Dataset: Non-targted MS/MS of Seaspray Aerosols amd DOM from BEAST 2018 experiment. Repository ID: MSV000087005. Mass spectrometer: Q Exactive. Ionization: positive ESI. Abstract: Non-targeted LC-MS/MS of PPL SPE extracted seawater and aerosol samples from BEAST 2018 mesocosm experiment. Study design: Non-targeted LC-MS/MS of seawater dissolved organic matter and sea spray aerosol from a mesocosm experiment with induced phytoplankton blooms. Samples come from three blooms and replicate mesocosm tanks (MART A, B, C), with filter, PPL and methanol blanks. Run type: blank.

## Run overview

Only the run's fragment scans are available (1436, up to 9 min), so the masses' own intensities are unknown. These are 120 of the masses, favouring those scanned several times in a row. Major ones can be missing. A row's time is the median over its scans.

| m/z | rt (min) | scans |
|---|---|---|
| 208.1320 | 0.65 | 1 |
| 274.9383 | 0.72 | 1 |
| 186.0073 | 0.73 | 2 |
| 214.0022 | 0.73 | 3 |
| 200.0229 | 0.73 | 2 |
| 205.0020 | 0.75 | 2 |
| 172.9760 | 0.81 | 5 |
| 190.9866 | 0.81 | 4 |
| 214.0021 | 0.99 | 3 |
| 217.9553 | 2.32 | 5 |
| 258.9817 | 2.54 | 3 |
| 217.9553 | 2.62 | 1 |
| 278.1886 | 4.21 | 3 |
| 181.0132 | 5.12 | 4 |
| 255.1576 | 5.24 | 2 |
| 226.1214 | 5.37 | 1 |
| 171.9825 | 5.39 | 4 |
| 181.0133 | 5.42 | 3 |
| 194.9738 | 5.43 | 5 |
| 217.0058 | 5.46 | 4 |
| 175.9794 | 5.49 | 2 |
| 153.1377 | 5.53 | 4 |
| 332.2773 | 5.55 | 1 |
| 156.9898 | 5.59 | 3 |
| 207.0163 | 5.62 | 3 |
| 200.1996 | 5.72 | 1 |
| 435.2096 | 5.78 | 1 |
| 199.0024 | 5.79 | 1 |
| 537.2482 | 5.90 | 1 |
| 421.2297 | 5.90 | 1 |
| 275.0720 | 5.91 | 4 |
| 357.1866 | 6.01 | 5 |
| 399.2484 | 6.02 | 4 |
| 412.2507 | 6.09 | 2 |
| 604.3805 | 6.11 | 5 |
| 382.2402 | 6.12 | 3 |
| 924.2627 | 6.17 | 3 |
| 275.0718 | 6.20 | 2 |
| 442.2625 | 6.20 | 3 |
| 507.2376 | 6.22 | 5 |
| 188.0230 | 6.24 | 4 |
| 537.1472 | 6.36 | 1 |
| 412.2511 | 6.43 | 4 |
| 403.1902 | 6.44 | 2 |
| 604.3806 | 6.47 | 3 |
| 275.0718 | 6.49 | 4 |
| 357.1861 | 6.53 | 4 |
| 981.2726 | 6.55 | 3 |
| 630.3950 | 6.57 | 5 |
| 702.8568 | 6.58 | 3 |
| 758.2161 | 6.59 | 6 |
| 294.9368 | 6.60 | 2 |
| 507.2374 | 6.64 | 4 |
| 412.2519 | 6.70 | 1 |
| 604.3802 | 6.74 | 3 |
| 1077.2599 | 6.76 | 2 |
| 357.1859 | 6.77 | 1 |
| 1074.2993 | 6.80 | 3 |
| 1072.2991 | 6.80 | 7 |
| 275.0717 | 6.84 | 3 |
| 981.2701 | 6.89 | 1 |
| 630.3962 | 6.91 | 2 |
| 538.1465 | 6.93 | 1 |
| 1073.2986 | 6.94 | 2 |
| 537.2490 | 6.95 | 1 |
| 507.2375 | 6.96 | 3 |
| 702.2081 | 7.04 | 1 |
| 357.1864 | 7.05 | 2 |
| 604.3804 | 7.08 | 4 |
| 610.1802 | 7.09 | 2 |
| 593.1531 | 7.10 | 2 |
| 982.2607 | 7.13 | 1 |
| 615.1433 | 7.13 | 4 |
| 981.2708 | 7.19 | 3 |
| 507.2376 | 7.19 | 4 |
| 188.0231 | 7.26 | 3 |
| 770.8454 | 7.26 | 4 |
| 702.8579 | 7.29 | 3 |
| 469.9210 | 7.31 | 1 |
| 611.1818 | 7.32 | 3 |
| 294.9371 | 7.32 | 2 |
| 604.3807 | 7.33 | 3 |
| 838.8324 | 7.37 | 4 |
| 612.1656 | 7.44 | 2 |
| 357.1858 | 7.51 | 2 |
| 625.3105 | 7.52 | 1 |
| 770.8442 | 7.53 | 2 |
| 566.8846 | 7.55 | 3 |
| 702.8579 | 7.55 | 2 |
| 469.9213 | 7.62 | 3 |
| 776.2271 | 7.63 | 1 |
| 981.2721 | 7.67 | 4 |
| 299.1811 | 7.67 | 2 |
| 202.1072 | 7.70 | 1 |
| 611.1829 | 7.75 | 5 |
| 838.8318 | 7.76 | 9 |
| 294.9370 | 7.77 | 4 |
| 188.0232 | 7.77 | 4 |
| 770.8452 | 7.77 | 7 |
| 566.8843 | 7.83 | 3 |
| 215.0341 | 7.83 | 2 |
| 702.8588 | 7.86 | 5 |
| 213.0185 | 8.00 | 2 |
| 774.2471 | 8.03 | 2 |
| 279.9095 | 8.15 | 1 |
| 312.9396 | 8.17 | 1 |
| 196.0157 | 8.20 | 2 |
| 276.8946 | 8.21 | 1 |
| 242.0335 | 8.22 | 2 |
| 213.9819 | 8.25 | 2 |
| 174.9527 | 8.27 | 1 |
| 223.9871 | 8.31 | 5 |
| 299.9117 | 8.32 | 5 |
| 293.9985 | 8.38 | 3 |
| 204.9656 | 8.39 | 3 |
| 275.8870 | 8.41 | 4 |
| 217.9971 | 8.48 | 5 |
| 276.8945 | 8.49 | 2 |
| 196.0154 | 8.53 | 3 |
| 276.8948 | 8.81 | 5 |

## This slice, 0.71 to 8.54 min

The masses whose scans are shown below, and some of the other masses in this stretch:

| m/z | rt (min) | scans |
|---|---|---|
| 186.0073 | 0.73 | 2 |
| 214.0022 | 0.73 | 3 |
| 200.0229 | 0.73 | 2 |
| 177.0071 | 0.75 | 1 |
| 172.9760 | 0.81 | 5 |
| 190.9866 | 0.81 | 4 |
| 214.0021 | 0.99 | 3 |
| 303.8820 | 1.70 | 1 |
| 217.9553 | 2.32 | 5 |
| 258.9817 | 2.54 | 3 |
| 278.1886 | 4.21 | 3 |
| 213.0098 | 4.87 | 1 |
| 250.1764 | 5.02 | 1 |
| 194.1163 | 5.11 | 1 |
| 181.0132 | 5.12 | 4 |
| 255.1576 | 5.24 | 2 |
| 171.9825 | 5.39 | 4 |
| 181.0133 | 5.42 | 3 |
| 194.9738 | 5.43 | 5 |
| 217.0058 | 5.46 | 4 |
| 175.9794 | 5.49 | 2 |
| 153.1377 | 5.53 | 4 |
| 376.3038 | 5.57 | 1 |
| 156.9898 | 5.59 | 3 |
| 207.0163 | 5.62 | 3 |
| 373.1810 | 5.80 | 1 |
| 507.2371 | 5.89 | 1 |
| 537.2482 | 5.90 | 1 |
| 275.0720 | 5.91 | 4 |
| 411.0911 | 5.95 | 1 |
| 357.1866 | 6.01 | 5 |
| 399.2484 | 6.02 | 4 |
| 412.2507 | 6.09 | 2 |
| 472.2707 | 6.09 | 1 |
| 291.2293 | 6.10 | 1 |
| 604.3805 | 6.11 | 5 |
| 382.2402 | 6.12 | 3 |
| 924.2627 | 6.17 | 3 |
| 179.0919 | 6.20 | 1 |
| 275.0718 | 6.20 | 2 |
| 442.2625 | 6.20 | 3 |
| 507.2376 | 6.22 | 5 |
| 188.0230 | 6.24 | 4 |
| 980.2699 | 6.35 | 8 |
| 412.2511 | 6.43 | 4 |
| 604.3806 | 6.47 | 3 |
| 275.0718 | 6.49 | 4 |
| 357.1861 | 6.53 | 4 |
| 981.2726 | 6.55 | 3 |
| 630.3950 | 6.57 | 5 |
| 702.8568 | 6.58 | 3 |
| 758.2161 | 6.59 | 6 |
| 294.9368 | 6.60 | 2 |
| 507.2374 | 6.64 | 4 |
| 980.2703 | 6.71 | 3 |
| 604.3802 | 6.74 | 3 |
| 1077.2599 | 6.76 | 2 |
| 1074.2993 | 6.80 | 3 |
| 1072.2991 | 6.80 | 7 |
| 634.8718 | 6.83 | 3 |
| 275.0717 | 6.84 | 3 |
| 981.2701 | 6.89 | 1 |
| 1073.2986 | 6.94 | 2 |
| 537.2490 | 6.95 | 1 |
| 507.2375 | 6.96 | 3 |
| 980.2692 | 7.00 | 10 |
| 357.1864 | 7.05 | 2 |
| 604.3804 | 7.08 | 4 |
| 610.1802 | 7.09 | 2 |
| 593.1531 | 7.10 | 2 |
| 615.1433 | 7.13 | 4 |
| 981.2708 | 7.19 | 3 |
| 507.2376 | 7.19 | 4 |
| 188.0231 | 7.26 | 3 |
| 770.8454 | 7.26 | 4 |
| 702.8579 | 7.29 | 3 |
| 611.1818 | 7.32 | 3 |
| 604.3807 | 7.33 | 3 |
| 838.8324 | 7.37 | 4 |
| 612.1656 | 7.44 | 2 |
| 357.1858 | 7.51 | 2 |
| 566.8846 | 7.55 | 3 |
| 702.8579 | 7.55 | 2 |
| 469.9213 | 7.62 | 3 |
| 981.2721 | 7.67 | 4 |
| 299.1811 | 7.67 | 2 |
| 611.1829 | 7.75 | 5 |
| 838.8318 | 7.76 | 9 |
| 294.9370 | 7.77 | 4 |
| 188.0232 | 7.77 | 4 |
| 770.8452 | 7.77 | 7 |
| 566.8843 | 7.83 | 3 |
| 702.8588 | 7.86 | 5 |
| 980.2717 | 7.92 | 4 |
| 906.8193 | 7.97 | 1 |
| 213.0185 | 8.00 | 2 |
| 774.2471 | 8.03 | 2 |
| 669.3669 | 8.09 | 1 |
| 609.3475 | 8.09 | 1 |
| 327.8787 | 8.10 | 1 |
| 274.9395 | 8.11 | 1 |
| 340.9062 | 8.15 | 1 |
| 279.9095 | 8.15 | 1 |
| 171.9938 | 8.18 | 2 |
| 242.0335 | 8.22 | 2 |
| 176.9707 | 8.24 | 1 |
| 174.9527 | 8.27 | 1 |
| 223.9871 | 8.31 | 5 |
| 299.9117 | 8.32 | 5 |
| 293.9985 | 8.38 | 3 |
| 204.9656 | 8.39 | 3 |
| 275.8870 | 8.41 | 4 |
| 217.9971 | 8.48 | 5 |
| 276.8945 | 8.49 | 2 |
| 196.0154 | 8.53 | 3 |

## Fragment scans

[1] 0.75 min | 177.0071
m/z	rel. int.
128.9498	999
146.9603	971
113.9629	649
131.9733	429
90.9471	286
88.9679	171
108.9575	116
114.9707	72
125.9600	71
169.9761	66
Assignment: Likely inorganic or metal-containing ion.

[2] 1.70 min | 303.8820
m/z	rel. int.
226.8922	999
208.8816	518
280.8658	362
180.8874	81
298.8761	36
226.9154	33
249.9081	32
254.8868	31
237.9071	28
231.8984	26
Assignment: Likely inorganic or metal-containing ion.

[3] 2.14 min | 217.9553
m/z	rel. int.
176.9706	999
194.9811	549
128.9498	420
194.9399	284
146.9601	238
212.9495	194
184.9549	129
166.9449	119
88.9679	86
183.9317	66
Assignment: Likely inorganic or metal-containing ion.

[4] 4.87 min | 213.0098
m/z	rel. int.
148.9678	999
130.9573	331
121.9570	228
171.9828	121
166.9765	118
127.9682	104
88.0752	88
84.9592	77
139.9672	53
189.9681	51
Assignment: Likely inorganic or metal-containing ion.

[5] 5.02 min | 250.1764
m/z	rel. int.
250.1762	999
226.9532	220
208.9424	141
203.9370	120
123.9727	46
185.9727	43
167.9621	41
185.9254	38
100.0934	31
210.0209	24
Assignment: Likely inorganic or metal-containing ion.

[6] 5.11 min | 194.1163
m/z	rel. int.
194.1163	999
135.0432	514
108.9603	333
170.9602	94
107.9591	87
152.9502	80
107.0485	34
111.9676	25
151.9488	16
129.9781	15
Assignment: The ion is C11H16NO2+.

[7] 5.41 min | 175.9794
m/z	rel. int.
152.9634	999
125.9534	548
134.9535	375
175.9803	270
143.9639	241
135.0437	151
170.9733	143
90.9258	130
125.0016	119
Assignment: Likely inorganic or metal-containing ion.

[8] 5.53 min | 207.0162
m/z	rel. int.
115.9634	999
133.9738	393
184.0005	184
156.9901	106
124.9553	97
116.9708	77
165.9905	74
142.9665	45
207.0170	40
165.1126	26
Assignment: Likely inorganic or metal-containing ion. A better scan would help confirm this.

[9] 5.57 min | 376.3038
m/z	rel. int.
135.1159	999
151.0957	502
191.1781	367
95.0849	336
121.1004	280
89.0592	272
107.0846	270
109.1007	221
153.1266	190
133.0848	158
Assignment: Ion C20H42NO5+, likely [M+NH4]+ of C20H38O5; structure open.

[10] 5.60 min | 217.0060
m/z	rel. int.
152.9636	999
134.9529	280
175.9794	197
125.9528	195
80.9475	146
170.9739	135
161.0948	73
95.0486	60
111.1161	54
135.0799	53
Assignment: Likely inorganic or metal-containing ion.

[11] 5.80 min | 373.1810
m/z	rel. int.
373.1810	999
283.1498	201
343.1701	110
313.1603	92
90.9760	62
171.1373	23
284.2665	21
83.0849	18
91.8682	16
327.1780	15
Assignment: Ion C16H30NaO8+, likely [M+Na]+ of C16H30O8; structure open.

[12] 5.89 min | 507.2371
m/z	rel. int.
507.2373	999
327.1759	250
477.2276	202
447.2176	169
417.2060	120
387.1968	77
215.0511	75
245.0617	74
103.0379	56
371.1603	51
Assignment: Best ion formula, uncertain: C21H40NaO12+. This ion alone may not settle the call.

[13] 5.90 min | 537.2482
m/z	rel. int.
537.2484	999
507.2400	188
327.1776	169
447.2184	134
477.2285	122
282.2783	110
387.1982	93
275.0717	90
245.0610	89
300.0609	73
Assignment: Best ion formula, uncertain: C22H42NaO13+.

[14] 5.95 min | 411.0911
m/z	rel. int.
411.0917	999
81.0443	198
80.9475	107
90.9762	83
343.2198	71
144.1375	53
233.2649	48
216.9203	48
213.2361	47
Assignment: Not annotated.

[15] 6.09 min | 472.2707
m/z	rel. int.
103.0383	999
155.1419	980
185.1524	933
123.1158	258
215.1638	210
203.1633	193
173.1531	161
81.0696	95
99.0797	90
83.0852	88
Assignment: Ion C20H42NO11+, likely [M+NH4]+ of C20H38O11; structure open.

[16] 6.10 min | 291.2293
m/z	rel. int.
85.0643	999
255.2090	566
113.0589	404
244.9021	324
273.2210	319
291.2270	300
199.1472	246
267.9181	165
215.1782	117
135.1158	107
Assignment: Ion C19H31O2+, likely [M+H]+ of C19H30O2; structure open.

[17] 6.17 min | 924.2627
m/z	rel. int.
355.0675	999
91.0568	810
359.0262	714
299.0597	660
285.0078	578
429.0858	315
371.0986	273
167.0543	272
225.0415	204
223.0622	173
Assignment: Likely siloxane background ion.

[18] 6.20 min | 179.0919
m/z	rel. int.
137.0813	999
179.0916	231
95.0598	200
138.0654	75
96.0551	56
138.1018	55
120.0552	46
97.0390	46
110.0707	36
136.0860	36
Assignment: Ion C8H11N4O+, likely [M+H]+ of C8H10N4O; structure open.
Chance of each structure for C8H10N4O [M+H]+: CC(=O)Nc1c(C#N)c(C)nn1C (in silico): 11% | other: 89%

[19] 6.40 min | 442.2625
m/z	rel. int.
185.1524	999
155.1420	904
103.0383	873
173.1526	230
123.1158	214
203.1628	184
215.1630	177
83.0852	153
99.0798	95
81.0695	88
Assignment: Ion C19H40NO10+, likely [M+NH4]+ of C19H36O10; structure open.

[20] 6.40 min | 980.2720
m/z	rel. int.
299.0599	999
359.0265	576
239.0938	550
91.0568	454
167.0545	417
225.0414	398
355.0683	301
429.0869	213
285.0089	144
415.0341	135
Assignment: Likely siloxane background ion.

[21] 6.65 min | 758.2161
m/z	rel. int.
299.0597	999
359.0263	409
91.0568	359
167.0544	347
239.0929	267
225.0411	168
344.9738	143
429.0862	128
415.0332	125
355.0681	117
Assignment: Likely siloxane background ion.

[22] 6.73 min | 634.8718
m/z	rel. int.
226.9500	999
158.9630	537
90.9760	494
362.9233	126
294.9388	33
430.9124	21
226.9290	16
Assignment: Likely salt cluster ion.

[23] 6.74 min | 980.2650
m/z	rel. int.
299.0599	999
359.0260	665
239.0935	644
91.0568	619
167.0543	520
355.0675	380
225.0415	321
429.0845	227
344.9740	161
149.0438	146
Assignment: Likely siloxane background ion.

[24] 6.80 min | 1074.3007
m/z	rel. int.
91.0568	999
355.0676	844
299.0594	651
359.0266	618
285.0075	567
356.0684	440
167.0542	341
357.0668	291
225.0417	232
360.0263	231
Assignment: Likely siloxane background ion.

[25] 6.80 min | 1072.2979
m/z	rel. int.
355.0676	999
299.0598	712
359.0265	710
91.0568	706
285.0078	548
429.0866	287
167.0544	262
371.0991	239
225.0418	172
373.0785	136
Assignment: Likely siloxane background ion.

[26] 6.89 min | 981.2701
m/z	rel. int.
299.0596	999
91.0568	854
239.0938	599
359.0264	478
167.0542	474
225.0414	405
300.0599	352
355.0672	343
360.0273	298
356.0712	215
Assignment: Likely siloxane background ion.

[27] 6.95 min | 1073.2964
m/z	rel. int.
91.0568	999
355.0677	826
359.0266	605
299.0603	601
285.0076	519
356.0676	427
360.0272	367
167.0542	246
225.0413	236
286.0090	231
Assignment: Likely siloxane background ion.

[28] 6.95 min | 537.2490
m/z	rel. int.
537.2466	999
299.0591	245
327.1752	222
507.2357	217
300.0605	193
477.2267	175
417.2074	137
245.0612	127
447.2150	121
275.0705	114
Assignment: Best ion formula, uncertain: C22H42NaO13+.

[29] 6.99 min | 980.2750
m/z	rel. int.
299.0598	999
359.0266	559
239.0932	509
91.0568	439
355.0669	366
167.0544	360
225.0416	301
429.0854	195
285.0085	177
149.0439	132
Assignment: Likely siloxane background ion.

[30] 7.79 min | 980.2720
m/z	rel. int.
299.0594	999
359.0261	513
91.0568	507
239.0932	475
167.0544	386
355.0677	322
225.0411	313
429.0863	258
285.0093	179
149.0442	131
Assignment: Likely siloxane background ion.

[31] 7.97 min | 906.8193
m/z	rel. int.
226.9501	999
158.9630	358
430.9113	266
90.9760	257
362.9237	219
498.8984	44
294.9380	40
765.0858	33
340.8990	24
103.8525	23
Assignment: Likely salt cluster ion. A better scan would help confirm this.

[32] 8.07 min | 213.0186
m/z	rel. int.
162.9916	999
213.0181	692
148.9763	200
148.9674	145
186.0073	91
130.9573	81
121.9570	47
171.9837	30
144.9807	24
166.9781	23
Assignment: Likely inorganic or metal-containing ion.

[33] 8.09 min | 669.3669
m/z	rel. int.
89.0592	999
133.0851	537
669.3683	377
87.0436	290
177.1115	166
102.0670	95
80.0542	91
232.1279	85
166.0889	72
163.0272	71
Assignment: Unassigned.

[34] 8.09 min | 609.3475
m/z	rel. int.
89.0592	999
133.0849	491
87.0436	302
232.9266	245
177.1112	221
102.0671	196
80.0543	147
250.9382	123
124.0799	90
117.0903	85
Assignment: Unknown.

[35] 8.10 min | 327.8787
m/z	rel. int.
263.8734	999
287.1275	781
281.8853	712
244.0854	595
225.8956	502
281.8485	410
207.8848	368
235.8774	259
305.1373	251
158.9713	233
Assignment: Likely inorganic or metal-containing ion.

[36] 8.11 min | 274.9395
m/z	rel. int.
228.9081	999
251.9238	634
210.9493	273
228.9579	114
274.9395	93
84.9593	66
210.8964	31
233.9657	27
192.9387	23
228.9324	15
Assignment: Likely inorganic or metal-containing ion.

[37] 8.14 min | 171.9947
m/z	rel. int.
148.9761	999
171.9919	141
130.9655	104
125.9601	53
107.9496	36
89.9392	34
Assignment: Likely inorganic or metal-containing ion.

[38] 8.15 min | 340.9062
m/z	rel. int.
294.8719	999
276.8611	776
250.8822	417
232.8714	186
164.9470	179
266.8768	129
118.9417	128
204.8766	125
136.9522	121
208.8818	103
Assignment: Likely inorganic or metal-containing ion.

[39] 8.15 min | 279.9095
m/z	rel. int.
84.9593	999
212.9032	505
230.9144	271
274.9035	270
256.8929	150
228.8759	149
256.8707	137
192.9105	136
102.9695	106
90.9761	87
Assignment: Likely inorganic or metal-containing ion.

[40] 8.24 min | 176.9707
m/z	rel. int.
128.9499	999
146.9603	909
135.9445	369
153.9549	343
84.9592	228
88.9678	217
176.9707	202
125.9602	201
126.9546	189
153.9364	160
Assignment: Likely inorganic or metal-containing ion.

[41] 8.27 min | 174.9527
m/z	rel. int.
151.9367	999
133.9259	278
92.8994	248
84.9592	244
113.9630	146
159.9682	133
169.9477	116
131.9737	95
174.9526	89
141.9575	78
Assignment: Likely inorganic or metal-containing ion.

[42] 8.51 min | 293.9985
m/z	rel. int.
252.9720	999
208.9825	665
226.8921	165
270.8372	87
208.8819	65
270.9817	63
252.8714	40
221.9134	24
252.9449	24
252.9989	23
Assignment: Likely inorganic or metal-containing ion.

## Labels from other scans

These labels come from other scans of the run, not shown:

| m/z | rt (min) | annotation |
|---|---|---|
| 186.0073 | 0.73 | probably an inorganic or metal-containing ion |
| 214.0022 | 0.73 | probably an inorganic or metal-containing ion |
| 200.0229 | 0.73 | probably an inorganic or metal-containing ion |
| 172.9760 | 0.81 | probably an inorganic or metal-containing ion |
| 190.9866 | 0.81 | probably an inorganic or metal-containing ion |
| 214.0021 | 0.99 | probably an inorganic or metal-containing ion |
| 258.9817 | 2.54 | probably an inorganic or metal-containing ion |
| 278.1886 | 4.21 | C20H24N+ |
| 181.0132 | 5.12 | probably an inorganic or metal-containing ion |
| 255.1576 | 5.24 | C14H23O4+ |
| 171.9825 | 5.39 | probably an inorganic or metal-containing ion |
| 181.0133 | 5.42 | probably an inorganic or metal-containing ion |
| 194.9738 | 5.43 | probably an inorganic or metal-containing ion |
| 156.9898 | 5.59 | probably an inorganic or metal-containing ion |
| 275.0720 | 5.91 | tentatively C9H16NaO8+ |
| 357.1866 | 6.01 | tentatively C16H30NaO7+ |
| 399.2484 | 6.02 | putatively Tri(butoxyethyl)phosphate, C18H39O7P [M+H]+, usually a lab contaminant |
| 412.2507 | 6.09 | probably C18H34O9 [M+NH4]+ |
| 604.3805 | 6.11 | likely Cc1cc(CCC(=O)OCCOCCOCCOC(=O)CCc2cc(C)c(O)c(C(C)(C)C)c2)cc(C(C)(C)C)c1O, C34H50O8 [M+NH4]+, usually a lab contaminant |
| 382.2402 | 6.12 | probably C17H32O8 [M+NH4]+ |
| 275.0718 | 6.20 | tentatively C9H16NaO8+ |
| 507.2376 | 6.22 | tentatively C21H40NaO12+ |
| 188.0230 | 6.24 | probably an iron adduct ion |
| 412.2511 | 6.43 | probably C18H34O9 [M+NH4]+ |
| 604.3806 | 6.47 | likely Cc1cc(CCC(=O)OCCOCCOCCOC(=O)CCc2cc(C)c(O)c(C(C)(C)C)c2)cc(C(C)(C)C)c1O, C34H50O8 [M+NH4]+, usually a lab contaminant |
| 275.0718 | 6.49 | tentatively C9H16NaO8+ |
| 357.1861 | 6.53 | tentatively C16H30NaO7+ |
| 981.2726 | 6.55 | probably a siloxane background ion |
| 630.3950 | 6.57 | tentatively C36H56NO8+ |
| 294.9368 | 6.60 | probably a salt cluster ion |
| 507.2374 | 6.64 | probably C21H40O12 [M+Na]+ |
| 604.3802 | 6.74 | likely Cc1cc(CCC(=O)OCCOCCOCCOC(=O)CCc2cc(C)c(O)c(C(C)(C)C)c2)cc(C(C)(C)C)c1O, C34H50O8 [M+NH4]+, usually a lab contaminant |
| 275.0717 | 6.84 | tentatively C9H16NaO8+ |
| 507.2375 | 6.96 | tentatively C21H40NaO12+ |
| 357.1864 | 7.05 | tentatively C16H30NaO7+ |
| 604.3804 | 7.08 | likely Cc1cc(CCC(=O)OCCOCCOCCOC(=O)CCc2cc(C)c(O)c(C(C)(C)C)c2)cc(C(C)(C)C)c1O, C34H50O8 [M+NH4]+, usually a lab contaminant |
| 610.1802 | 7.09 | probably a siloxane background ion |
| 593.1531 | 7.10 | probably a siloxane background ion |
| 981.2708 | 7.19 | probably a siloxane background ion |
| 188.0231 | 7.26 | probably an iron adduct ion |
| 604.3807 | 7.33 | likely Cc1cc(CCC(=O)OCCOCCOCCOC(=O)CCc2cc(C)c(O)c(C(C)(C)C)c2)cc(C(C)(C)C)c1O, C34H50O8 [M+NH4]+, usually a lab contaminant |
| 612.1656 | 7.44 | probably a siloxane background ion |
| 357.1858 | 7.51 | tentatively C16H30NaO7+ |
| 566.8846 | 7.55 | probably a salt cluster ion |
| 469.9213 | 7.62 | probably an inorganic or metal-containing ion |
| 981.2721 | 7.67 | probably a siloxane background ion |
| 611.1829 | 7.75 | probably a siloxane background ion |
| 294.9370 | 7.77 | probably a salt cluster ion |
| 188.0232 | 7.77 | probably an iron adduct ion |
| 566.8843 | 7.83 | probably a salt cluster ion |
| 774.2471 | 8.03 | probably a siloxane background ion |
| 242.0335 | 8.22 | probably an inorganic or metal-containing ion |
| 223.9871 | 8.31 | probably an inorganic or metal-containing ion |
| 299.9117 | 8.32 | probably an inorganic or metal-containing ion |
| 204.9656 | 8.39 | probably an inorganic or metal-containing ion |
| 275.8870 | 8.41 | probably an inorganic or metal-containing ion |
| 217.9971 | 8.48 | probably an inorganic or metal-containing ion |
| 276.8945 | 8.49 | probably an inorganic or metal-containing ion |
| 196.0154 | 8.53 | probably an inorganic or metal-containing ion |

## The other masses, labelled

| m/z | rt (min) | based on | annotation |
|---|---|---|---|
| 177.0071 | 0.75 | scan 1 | probably an inorganic or metal-containing ion |
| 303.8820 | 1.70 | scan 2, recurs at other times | probably an inorganic or metal-containing ion (perhaps background, or a peak's tail) |
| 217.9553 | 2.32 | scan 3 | probably an inorganic or metal-containing ion |
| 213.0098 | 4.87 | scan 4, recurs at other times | probably an inorganic or metal-containing ion (perhaps background, or a peak's tail) |
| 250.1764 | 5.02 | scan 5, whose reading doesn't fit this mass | unassigned |
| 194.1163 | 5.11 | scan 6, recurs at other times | probably C11H16NO2+ (perhaps background, or a peak's tail) |
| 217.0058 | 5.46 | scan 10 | probably an inorganic or metal-containing ion |
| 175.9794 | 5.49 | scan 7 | probably an inorganic or metal-containing ion |
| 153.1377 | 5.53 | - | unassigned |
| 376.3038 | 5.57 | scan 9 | probably C20H38O5 [M+NH4]+ |
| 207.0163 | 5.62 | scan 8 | probably an inorganic or metal-containing ion |
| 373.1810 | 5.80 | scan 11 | probably C16H30O8 [M+Na]+ |
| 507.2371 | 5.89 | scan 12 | tentatively C21H40NaO12+ |
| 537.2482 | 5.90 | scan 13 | tentatively C22H42NaO13+ |
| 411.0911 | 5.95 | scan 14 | unassigned |
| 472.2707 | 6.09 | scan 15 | probably C20H38O11 [M+NH4]+ |
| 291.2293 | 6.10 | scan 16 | probably C19H30O2 [M+H]+ |
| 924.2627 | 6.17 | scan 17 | probably a siloxane background ion |
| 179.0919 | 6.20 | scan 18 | probably C8H10N4O [M+H]+ |
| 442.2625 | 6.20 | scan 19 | probably C19H36O10 [M+NH4]+ |
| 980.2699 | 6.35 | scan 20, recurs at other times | probably a siloxane background ion (perhaps background, or a peak's tail) |
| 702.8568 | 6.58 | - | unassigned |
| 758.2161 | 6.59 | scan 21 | probably a siloxane background ion |
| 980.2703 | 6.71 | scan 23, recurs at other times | probably a siloxane background ion (perhaps background, or a peak's tail) |
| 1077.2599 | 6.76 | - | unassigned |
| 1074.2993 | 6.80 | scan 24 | probably a siloxane background ion |
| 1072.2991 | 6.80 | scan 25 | probably a siloxane background ion |
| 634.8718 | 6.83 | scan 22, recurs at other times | probably a salt cluster ion (perhaps background, or a peak's tail) |
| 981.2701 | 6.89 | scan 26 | probably a siloxane background ion |
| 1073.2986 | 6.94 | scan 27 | probably a siloxane background ion |
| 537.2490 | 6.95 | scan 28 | tentatively C22H42NaO13+ |
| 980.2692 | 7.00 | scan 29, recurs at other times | probably a siloxane background ion (perhaps background, or a peak's tail) |
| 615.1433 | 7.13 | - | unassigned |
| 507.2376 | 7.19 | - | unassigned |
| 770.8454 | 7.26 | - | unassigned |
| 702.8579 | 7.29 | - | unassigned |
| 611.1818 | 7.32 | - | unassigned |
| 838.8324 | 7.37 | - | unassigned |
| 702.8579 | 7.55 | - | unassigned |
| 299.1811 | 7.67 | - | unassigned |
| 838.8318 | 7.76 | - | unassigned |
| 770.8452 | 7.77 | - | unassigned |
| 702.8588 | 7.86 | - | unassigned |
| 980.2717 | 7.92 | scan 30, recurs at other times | probably a siloxane background ion (perhaps background, or a peak's tail) |
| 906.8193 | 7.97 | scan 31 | probably a salt cluster ion |
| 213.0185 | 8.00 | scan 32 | probably an inorganic or metal-containing ion |
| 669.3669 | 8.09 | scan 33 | unassigned |
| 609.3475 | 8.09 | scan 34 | unassigned |
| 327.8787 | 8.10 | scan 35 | probably an inorganic or metal-containing ion |
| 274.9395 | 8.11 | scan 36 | probably an inorganic or metal-containing ion |
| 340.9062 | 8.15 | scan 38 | probably an inorganic or metal-containing ion |
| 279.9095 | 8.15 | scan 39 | probably an inorganic or metal-containing ion |
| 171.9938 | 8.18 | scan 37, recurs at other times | probably an inorganic or metal-containing ion (perhaps background, or a peak's tail) |
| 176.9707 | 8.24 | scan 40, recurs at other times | probably an inorganic or metal-containing ion (perhaps background, or a peak's tail) |
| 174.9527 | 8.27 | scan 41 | probably an inorganic or metal-containing ion |
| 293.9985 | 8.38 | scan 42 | probably an inorganic or metal-containing ion |